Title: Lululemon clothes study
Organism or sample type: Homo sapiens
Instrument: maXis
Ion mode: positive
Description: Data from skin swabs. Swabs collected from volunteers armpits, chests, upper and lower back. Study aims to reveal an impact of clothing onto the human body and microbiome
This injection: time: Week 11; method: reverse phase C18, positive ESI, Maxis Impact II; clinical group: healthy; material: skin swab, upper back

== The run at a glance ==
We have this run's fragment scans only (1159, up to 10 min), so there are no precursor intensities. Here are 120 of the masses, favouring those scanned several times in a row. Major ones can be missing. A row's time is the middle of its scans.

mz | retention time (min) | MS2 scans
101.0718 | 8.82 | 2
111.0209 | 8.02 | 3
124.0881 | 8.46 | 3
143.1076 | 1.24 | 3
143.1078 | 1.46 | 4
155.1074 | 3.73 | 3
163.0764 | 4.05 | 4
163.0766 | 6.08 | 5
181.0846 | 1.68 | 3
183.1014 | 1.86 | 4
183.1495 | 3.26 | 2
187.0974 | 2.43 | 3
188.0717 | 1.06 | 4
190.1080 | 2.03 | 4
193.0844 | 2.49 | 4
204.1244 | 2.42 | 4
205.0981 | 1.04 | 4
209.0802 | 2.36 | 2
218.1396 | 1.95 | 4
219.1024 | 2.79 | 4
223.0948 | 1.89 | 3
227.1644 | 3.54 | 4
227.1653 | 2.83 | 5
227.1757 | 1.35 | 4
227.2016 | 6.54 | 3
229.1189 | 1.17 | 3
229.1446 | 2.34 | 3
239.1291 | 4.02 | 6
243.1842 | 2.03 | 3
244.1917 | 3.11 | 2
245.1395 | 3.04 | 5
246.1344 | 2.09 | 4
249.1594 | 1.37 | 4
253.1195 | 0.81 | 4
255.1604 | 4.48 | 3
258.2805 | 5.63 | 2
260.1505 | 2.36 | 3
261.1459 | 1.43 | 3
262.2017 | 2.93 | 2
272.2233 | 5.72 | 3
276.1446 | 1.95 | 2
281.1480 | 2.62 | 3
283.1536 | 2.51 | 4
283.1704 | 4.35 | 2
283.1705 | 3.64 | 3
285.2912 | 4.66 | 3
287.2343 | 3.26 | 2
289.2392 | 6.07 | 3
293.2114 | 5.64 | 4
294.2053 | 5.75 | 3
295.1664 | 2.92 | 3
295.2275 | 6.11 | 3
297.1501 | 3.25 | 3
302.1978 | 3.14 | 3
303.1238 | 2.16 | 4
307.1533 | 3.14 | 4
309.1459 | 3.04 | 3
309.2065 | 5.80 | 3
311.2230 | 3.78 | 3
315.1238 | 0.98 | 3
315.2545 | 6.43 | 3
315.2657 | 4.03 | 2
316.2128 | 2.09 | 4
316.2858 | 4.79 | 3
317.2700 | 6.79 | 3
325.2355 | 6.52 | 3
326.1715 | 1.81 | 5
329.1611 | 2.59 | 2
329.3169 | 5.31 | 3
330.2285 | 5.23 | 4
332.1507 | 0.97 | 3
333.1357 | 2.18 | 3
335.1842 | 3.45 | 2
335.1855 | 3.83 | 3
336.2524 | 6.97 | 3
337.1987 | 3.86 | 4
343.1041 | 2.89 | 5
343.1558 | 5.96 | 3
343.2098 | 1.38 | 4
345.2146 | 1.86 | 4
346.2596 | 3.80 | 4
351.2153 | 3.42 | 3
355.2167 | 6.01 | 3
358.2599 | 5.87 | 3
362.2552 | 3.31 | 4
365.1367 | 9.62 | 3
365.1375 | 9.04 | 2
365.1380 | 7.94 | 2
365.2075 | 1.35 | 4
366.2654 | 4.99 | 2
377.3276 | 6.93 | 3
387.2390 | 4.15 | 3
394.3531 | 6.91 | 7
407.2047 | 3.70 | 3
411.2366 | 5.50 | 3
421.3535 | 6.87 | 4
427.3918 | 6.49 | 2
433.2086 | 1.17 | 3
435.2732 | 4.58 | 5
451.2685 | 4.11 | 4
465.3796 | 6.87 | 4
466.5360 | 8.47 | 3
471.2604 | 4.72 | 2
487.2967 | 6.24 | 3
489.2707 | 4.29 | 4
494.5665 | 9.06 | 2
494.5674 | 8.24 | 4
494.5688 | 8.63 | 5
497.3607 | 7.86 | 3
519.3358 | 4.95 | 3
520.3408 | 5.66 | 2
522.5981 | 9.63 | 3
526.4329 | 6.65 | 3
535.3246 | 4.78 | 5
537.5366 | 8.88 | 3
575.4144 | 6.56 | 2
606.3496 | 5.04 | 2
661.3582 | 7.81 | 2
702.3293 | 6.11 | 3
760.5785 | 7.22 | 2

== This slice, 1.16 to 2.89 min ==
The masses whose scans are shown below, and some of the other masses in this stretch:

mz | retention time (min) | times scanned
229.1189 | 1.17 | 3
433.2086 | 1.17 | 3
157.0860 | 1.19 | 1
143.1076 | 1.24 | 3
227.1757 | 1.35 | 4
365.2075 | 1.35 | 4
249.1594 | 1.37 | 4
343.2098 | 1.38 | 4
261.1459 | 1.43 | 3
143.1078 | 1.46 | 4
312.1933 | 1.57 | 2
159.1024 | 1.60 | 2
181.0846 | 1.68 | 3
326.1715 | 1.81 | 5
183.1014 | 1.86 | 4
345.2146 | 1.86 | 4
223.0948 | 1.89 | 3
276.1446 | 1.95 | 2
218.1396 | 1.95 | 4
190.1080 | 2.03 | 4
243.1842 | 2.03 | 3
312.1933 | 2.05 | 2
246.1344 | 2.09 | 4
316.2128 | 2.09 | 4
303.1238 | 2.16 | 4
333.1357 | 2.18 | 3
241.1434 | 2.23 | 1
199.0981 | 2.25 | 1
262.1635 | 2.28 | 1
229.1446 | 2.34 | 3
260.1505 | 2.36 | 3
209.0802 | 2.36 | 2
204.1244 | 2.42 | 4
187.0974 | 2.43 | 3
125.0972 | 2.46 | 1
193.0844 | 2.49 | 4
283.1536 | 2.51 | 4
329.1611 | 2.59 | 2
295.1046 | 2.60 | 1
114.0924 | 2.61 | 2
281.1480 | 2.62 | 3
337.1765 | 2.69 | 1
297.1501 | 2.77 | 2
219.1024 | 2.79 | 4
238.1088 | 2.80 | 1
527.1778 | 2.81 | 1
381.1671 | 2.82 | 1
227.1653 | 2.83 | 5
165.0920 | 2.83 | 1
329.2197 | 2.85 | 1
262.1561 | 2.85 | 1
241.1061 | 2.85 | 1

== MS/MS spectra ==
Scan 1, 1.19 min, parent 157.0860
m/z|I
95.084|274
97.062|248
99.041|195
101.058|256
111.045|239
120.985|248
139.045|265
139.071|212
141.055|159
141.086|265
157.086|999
Best ion formula, uncertain: C8H13O3+.

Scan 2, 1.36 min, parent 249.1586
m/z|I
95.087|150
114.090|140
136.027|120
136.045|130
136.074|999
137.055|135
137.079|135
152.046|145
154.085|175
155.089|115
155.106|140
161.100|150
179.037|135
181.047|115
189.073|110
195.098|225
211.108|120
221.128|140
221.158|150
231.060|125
The ion is C12H22N2NaO2+. This scan alone may not settle the call.

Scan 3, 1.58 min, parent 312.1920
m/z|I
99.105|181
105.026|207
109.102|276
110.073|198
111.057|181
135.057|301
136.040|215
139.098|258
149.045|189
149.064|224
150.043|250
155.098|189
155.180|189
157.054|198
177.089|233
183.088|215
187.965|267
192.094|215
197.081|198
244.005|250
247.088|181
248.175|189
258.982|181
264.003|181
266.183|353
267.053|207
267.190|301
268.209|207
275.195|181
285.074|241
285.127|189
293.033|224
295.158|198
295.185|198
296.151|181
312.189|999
Neutral losses: CH2O2 + H2O to 248.175. Small ions: 155.180 C11H23+, 111.057 C5H7N2O+. No confident formula. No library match.

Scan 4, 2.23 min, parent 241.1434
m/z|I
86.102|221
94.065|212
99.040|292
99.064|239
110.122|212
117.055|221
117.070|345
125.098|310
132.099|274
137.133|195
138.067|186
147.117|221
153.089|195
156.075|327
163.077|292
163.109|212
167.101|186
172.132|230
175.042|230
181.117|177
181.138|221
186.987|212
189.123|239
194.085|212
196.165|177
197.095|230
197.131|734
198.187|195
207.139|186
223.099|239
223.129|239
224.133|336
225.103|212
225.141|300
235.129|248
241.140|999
Small ions: 125.098 C8H13O+. No confident formula. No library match.

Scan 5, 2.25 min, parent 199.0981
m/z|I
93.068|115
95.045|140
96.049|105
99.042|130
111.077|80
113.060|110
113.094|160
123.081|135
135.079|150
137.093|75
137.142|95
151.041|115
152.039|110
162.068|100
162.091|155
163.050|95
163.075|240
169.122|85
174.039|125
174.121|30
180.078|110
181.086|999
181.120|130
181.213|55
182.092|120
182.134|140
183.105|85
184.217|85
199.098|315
Best ion formula, uncertain: C10H15O4+.
Annotated peaks:
  99.042: C5H7O2+
  113.060: C6H9O2+
  113.094: C7H13O+
  123.081: C8H11O+
  135.079: C9H11O+
  163.075: C10H11O2+
  181.086: C10H13O3+
  199.098: precursor

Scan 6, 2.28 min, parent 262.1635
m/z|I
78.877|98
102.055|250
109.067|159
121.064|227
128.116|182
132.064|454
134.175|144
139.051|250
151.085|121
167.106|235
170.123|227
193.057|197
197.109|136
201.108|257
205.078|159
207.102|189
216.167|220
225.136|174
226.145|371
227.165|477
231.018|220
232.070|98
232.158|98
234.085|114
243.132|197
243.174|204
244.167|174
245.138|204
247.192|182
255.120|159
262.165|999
Neutral losses: NH3 to 245.138. Small ions: 132.064 C5H10NO3+, 102.055 C4H8NO2+. No confident formula. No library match.

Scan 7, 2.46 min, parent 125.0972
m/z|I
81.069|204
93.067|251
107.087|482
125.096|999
C8H13O+; most likely C8H12O as [M+H]+. No structure assigned.
Annotated peaks:
  81.069: C6H9+
  107.087: C8H11+
  125.096: precursor
Ranked candidates for C8H12O [M+H]+:
  1-Ethynylcyclohexanol, C#CC1(O)CCCCC1, p=0.18
  2-cyclohexa-1,5-dien-1-ylethanol, OCCC1=CCCC=C1, p=0.06
  2,2-dimethylcyclohex-3-en-1-one, CC1(C)C=CCCC1=O, p=0.04
  other, p=0.72

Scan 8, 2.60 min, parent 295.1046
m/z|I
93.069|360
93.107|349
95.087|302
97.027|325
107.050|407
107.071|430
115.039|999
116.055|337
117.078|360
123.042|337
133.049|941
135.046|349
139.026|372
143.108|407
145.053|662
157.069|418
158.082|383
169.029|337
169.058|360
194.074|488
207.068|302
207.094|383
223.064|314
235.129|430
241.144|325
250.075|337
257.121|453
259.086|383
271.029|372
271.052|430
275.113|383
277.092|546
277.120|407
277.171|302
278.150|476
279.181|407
Best ion formula, uncertain: C11H19O9+. This scan alone may not settle the call. Much of the strong signal is not assigned to this ion.

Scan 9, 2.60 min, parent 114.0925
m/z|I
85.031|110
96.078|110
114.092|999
The ion is C6H12NO+. This scan alone may not settle the call.

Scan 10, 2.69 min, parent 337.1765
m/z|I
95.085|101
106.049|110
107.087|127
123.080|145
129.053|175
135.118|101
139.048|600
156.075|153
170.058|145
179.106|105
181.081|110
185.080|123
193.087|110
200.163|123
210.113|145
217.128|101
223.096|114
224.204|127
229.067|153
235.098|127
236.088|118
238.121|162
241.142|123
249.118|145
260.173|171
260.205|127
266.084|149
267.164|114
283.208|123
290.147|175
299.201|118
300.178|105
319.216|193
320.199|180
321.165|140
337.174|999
Small ions: 135.118 C10H15+, 107.087 C8H11+, 106.049 C3H8NO3+. No confident formula. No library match.

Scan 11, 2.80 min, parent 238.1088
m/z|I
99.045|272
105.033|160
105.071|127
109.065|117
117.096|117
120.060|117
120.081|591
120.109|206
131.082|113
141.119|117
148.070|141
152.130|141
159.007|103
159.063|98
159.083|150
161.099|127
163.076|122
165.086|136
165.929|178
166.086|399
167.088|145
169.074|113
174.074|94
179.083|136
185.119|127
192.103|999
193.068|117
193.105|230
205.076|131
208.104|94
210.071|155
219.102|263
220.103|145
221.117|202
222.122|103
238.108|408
Tentatively N-lactoyl-phenylalanine, CC(O)C(=O)NC(Cc1ccccc1)C(=O)O or a related isomer (C12H15NO4, [M+H]+).

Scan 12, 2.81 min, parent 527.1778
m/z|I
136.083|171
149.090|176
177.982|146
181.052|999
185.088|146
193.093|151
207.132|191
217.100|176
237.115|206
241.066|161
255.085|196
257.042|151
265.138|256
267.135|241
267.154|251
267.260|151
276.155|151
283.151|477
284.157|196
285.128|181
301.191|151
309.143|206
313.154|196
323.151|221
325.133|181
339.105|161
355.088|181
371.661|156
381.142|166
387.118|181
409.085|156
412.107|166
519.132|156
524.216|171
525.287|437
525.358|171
Best ion formula, uncertain: C24H31O13+. This scan alone may not settle the call. Much of the strong signal is not assigned to this ion.

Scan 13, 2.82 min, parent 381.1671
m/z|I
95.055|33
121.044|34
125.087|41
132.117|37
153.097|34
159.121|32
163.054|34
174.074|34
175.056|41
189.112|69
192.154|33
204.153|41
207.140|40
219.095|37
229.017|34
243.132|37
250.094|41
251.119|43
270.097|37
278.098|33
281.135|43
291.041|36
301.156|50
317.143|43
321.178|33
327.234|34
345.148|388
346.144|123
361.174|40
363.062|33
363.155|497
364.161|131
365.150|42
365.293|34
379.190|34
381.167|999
Neutral losses: H2O to 363.155, 2 H2O to 345.148. No confident formula. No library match.

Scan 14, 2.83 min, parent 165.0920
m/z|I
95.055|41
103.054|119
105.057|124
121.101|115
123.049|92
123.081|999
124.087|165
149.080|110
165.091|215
C10H13O2+; most likely C10H12O2 as [M+H]+. No structure assigned.
Annotated peaks:
  103.054: C8H7+
  121.101: C9H13+
  123.081: C8H11O+
  165.091: precursor
Ranked candidates for C10H12O2 [M+H]+:
  (5-ethenylcyclohexa-1,3-dien-1-yl) acetate, C=CC1C=CC=C(OC(C)=O)C1, p=0.08
  [(3E,5Z)-octa-1,3,5,7-tetraen-4-yl] acetate, C=CC=CC(=CC=C)OC(C)=O, p=0.04
  1-(3-hydroxy-2,6-dimethylphenyl)ethanone, CC(=O)c1c(C)ccc(O)c1C, p=0.03
  other, p=0.85

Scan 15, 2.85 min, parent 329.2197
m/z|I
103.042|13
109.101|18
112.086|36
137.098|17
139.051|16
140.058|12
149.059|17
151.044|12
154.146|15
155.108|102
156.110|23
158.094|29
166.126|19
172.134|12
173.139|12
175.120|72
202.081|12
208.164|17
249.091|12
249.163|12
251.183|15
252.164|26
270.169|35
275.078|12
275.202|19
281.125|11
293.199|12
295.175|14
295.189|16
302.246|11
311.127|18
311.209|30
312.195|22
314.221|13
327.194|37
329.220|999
Best ion formula, uncertain: C15H29N4O4+.
Annotated peaks:
  109.101: C8H13+
  112.086: C5H10N3+
  137.098: C9H13O+
  139.051: C6H7N2O2+
  149.059: C9H9O2+
  155.108: C9H15O2+
  172.134: C9H18NO2+
  173.139: C7H17N4O+
  202.081: C7H12N3O4+
  208.164: C8H22N3O3+
  270.169: C14H24NO4+
  293.199: C15H25N4O2+
  295.175: C14H23N4O3+
  311.209: C15H27N4O3+
  312.195: C15H26N3O4+
  329.220: precursor
Ranked candidates for C15H28N4O4 [M+H]+:
  CC(=O)CCCCCCC(=O)NC(CCCN=C(N)N)C(=O)O, p=0.13
  other, p=0.87

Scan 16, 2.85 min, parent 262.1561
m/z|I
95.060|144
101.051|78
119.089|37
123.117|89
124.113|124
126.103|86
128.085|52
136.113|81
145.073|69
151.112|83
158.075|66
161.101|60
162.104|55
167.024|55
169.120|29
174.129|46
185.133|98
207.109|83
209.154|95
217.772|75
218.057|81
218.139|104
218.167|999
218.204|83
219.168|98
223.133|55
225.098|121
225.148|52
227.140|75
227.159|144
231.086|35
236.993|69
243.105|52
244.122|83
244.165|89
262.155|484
Neutral losses: CO2 to 218.167. Small ions: 136.113 C9H14N+, 124.113 C8H14N+. Tentative formulas, best first: C14H20N3O2+, score 0.17. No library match.

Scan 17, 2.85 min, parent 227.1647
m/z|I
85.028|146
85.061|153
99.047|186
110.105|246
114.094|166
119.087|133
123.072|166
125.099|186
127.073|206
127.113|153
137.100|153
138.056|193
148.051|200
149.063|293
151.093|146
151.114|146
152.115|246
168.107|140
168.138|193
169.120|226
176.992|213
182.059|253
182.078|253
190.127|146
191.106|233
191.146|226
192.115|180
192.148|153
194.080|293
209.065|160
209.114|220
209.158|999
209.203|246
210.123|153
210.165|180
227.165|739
The ion is C13H23O3+. This scan alone may not settle the call. Much of the strong signal is not assigned to this ion.

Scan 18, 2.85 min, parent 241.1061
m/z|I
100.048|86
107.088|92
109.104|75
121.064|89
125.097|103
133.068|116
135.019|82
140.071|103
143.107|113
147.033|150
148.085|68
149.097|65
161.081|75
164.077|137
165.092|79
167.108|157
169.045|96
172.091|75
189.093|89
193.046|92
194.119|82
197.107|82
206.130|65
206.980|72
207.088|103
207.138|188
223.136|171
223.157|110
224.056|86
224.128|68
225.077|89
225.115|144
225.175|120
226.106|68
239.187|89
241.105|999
Best ion formula, uncertain: C10H18NaO5+. This ion alone may not settle the call.

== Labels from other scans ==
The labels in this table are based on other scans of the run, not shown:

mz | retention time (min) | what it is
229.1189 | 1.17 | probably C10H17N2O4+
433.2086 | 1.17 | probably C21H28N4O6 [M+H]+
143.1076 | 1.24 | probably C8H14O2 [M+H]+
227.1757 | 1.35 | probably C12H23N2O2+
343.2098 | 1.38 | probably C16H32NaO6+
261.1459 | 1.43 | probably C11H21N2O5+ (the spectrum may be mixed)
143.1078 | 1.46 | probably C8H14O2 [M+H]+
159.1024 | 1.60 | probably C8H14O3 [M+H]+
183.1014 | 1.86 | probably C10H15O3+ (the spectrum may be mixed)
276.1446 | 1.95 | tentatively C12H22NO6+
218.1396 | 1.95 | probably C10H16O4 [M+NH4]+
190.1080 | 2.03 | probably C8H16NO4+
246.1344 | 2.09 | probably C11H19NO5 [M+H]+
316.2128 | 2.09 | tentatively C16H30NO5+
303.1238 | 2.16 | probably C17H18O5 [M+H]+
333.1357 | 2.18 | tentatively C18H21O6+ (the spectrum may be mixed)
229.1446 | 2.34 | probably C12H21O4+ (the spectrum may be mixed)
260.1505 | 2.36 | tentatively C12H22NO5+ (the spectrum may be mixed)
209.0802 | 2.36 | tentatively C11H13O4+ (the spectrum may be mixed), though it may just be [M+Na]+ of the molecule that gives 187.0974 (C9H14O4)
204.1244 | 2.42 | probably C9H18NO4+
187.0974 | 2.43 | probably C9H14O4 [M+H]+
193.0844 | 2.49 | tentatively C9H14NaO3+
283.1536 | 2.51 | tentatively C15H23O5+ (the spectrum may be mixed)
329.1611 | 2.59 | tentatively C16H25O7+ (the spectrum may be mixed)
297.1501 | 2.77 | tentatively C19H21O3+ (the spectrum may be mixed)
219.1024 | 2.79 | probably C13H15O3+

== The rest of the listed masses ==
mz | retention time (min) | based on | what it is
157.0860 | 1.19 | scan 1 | tentatively C8H13O3+
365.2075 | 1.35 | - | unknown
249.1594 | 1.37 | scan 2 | probably C12H22N2NaO2+
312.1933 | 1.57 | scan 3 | unknown
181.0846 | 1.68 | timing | probably [M+Na]+ of the molecule that gives 159.1024 (C8H14O3)
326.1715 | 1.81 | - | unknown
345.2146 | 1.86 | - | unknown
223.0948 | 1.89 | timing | probably [M+Na]+ of the molecule that gives 218.1396 (C10H16O4)
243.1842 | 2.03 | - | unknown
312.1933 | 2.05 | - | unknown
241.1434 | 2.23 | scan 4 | unknown
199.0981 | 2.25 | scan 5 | tentatively C10H15O4+
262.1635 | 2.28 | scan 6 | unknown
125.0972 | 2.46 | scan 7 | probably C8H12O [M+H]+
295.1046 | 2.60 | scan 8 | tentatively C11H19O9+ (the spectrum may be mixed)
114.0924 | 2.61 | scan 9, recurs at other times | probably C6H12NO+ (perhaps background, or a peak's tail)
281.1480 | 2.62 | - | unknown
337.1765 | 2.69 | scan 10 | unknown
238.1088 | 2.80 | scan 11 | tentatively N-lactoyl-phenylalanine or an isomer, C12H15NO4 [M+H]+
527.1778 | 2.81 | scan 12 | tentatively C24H31O13+ (the spectrum may be mixed)
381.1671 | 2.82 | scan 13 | unknown
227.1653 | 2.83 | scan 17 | probably C13H23O3+ (the spectrum may be mixed)
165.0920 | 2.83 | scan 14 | probably C10H12O2 [M+H]+
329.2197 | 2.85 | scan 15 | tentatively C15H29N4O4+
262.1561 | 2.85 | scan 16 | unknown
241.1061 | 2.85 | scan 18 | tentatively C10H18NaO5+

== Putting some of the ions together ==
- At 1.60 min, 2 masses probably come from one molecule, C8H14O3: 159.1024 [M+H]+ and 181.0846 [M+Na]+.
- At 1.95 min, 2 masses probably come from one molecule, C10H16O4: 218.1396 [M+NH4]+ and 223.0948 [M+Na]+.